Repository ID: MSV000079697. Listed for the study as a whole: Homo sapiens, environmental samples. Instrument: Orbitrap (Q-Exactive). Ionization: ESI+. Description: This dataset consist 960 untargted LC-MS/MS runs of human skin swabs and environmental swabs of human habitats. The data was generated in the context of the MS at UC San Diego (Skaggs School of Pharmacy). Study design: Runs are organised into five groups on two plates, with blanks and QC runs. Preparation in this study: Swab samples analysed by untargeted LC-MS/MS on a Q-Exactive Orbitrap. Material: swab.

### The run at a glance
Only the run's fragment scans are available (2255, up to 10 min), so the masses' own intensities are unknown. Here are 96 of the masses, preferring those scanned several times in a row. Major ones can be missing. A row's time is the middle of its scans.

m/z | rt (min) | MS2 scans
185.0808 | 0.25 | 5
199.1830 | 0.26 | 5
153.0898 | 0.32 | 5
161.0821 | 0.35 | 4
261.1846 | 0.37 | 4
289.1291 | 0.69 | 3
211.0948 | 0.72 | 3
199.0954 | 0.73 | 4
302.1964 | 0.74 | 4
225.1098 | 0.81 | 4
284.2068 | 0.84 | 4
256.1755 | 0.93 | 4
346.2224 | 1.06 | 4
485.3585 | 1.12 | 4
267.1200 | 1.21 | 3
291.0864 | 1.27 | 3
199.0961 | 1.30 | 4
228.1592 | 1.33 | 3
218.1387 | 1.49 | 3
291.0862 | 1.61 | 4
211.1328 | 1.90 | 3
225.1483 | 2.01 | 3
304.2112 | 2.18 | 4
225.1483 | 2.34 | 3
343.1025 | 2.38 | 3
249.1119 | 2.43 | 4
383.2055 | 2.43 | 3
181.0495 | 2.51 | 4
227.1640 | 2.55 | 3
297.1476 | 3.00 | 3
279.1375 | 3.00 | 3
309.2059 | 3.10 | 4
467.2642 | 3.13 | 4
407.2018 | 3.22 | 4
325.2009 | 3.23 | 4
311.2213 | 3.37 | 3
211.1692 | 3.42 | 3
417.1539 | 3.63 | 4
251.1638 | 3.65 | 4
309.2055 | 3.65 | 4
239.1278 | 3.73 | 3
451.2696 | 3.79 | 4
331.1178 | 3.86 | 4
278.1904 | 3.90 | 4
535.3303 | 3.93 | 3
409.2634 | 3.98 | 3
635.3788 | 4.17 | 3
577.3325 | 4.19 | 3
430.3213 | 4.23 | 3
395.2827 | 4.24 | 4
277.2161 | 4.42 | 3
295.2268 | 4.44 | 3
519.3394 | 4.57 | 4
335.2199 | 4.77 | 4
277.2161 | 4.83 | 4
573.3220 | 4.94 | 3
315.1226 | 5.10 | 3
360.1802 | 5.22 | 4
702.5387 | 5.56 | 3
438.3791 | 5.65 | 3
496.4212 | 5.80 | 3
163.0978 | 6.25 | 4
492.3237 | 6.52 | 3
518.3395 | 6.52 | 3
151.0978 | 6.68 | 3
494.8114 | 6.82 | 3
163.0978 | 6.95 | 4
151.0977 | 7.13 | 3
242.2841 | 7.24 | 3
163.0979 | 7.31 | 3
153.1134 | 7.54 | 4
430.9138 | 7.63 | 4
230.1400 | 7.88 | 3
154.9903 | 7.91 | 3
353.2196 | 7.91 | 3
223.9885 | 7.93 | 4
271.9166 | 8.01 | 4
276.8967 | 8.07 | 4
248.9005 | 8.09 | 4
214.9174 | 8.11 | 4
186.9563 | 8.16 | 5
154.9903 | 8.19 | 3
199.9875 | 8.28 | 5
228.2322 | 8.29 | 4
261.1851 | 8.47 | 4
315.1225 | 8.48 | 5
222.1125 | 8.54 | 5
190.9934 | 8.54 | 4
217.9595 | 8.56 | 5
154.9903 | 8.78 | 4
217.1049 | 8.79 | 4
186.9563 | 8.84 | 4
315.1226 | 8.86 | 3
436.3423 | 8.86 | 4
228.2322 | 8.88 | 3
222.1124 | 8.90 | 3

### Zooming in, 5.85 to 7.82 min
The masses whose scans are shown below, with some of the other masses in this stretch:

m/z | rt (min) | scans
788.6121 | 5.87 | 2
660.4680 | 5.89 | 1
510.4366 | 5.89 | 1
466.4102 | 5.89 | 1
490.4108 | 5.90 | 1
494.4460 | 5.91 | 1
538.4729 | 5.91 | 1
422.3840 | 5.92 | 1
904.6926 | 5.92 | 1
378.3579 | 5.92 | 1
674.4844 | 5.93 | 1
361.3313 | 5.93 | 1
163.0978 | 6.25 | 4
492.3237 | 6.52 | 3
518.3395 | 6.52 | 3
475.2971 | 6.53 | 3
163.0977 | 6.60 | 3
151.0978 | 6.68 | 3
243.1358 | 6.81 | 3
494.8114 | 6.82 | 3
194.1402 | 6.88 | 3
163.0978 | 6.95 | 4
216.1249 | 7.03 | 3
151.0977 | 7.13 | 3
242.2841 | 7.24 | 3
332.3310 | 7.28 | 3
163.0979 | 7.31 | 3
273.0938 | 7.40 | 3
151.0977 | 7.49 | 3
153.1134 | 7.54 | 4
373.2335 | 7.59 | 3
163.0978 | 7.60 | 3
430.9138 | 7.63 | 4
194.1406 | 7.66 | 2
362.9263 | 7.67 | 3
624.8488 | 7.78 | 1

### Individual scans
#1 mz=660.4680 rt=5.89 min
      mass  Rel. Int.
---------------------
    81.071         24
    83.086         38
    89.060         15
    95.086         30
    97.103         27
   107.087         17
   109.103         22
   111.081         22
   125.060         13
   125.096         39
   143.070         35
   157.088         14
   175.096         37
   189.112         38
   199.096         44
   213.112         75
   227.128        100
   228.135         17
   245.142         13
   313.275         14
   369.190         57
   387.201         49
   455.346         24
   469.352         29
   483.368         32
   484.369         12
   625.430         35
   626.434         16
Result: Fragments: 227.128 C12H19O4+, 213.112 C11H17O4+. Best ion formula, uncertain: C35H66NO10+.

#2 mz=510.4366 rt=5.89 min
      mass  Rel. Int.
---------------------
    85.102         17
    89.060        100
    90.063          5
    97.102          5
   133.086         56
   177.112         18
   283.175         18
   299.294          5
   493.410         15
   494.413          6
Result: Assigned ions: 493.410 C27H57O7+, 283.175 C12H27O7+, 97.102 C7H13+, 85.102 C6H13+. [M+NH4]+ of C27H56O7; a weak lead is CCCCCCCCCCCCCCCOCCOCCOCCOCCOCCOCCO or something close to it. Class: Organooxygen compounds.

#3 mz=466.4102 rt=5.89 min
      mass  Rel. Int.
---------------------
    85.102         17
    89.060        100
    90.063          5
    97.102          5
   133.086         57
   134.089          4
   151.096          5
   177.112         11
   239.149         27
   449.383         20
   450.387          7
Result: Assigned ions: 449.383 C25H53O6+, 239.149 C10H23O6+, 151.096 C6H15O4+, 85.102 C6H13+. [M+NH4]+ of C25H52O6; a weak lead is CCCCCCCCCCCCCCCOCCOCCOCCOCCOCCO or something close to it. Class: Organooxygen compounds.

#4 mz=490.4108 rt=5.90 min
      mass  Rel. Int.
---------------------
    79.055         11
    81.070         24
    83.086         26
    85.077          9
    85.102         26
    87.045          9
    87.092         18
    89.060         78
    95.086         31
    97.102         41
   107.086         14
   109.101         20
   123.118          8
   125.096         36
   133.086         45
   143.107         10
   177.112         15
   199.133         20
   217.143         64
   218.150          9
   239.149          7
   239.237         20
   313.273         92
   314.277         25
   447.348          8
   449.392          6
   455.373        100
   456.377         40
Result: Best ion formula, uncertain: C27H56NO6+. Another ion of the same compound would help confirm this.

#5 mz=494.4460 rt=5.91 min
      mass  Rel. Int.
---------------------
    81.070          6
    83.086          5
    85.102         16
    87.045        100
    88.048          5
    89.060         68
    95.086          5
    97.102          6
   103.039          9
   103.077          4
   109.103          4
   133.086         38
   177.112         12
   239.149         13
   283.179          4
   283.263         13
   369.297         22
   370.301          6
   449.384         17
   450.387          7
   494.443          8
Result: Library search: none. Formula: undetermined. Fragments with one fitting formula: 133.086 C6H13O3+, 103.039 C4H7O3+, 89.060 C4H9O2+, 87.045 C4H7O2+, 85.102 C6H13+. Often a marker: 133.086 (polyethylene glycol unit), 89.060 (polyethylene glycol unit); isomers are possible.

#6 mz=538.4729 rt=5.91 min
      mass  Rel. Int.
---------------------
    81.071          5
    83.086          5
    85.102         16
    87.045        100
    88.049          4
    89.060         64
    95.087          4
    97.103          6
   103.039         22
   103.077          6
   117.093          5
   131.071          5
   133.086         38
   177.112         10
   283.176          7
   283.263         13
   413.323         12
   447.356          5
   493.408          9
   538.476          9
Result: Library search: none. Formula: undetermined. Fragments with one fitting formula: 133.086 C6H13O3+, 103.039 C4H7O3+, 89.060 C4H9O2+, 87.045 C4H7O2+, 85.102 C6H13+. Often a marker: 133.086 (polyethylene glycol unit), 89.060 (polyethylene glycol unit); isomers are possible.

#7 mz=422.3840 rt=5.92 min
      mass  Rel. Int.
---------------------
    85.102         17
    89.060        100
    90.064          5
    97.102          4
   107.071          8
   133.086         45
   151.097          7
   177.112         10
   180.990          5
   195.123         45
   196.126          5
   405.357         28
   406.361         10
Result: Peaks explained: 405.357 C23H49O5+, 195.123 C8H19O5+, 85.102 C6H13+. [M+NH4]+ of C23H48O5; a weak lead is 2-[2-[2-(2-pentadecoxyethoxy)ethoxy]ethoxy]ethanol, CCCCCCCCCCCCCCCOCCOCCOCCOCCO or something close to it.

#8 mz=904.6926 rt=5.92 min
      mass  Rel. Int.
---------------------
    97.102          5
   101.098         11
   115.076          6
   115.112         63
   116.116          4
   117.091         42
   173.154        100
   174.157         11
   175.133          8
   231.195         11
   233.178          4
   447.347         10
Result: Best ion formula, uncertain: C46H98NO15+.
Possible structures for C46H94O15 [M+NH4]+ (probability):
- CCCCOCC(C)OCC(C)OCC(C)OCC(C)OCC(C)OCC(C)OCC(C)OCC(C)OCC(C)OCC(C)OCC(C)OCC(C)OCC(C)OCC(C)O: 0.43
- CCCCOC(C)COC(C)COC(C)COC(C)COC(C)COC(C)COC(C)COC(C)COC(C)COC(C)COC(C)COC(C)COC(C)COC(C)CO: 0.09
- none of these: 0.48

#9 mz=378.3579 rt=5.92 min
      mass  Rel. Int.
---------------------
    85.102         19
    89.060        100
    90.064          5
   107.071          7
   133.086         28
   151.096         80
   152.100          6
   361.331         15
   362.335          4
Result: Fragment formulas: 361.331 C21H45O4+, 151.096 C6H15O4+, 107.071 C4H11O3+, 85.102 C6H13+. [M+NH4]+ of C21H44O4; a weak lead is 2-[2-(2-pentadecoxyethoxy)ethoxy]ethanol, CCCCCCCCCCCCCCCOCCOCCOCCO or something close to it.

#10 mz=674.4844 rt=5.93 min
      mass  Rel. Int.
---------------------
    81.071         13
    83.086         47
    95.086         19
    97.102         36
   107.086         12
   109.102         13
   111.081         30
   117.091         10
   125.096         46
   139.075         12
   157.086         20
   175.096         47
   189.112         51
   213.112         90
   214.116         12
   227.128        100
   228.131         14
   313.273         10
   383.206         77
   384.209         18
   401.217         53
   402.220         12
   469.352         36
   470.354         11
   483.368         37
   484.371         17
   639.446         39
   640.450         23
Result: Peaks explained: 227.128 C12H19O4+, 213.112 C11H17O4+. Best ion formula, uncertain: C36H68NO10+.

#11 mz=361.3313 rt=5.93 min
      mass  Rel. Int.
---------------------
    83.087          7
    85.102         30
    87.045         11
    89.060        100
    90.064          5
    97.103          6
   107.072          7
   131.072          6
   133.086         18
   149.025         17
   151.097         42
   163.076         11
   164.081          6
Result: Comes out with scan 9, and together they fit one molecule, C21H44O4, as [M+NH4]+ there and [M+H]+ here. Peaks explained: 151.097 C6H15O4+, 85.102 C6H13+. [M+H]+ of C21H44O4; a weak lead is 2-[2-(2-pentadecoxyethoxy)ethoxy]ethanol, CCCCCCCCCCCCCCCOCCOCCOCCO or something close to it.

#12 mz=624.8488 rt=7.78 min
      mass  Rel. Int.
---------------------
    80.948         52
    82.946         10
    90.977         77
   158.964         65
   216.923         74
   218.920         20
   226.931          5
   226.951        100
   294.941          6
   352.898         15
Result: Likely inorganic or metal-containing ion.

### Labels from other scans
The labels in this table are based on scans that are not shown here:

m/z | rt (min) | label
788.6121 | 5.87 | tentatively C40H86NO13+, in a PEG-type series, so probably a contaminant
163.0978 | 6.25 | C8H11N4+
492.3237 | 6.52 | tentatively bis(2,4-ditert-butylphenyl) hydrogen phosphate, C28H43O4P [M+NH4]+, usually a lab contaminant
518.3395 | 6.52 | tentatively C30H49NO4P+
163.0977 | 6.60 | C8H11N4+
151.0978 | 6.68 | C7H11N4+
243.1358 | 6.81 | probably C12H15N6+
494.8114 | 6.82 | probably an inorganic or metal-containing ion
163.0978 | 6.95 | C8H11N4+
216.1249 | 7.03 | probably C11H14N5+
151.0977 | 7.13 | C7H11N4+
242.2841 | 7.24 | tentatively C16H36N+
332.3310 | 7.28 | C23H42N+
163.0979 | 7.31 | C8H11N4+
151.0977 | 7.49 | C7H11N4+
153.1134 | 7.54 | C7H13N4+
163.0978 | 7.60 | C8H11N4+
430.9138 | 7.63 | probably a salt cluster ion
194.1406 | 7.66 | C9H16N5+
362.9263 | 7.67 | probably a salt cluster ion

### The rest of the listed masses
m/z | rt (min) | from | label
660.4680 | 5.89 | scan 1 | tentatively C35H66NO10+
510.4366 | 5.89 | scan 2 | tentatively CCCCCCCCCCCCCCCOCCOCCOCCOCCOCCOCCO or an isomer, C27H56O7 [M+NH4]+, usually a lab contaminant
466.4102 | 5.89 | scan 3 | tentatively CCCCCCCCCCCCCCCOCCOCCOCCOCCOCCO or an isomer, C25H52O6 [M+NH4]+, usually a lab contaminant
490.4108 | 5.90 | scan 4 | tentatively C27H56NO6+
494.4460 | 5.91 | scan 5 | unknown
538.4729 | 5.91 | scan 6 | unknown
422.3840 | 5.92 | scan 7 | tentatively 2-[2-[2-(2-pentadecoxyethoxy)ethoxy]ethoxy]ethanol or an isomer, C23H48O5 [M+NH4]+, usually a lab contaminant
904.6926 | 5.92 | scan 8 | tentatively C46H98NO15+
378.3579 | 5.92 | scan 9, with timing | probably [M+NH4]+ of the molecule that gives 361.3313 (tentatively 2-[2-(2-pentadecoxyethoxy)ethoxy]ethanol or an isomer), usually a lab contaminant
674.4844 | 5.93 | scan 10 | tentatively C36H68NO10+
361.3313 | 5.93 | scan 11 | tentatively 2-[2-(2-pentadecoxyethoxy)ethoxy]ethanol or an isomer, C21H44O4 [M+H]+, usually a lab contaminant
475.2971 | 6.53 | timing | probably [M+H]+ of the molecule that gives 492.3237 (C28H43O4P), usually a lab contaminant
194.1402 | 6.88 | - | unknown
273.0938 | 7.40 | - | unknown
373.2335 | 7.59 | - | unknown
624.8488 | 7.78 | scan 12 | probably an inorganic or metal-containing ion

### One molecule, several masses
- At 5.93 min, 2 masses probably come from one molecule, tentatively 2-[2-(2-pentadecoxyethoxy)ethoxy]ethanol or an isomer (C21H44O4), usually a lab contaminant: 361.3313 [M+H]+ and 378.3579 [M+NH4]+.
- At 6.52 min, 2 masses probably come from one molecule, tentatively bis(2,4-ditert-butylphenyl) hydrogen phosphate (C28H43O4P), usually a lab contaminant: 492.3237 [M+NH4]+ and 475.2971 [M+H]+.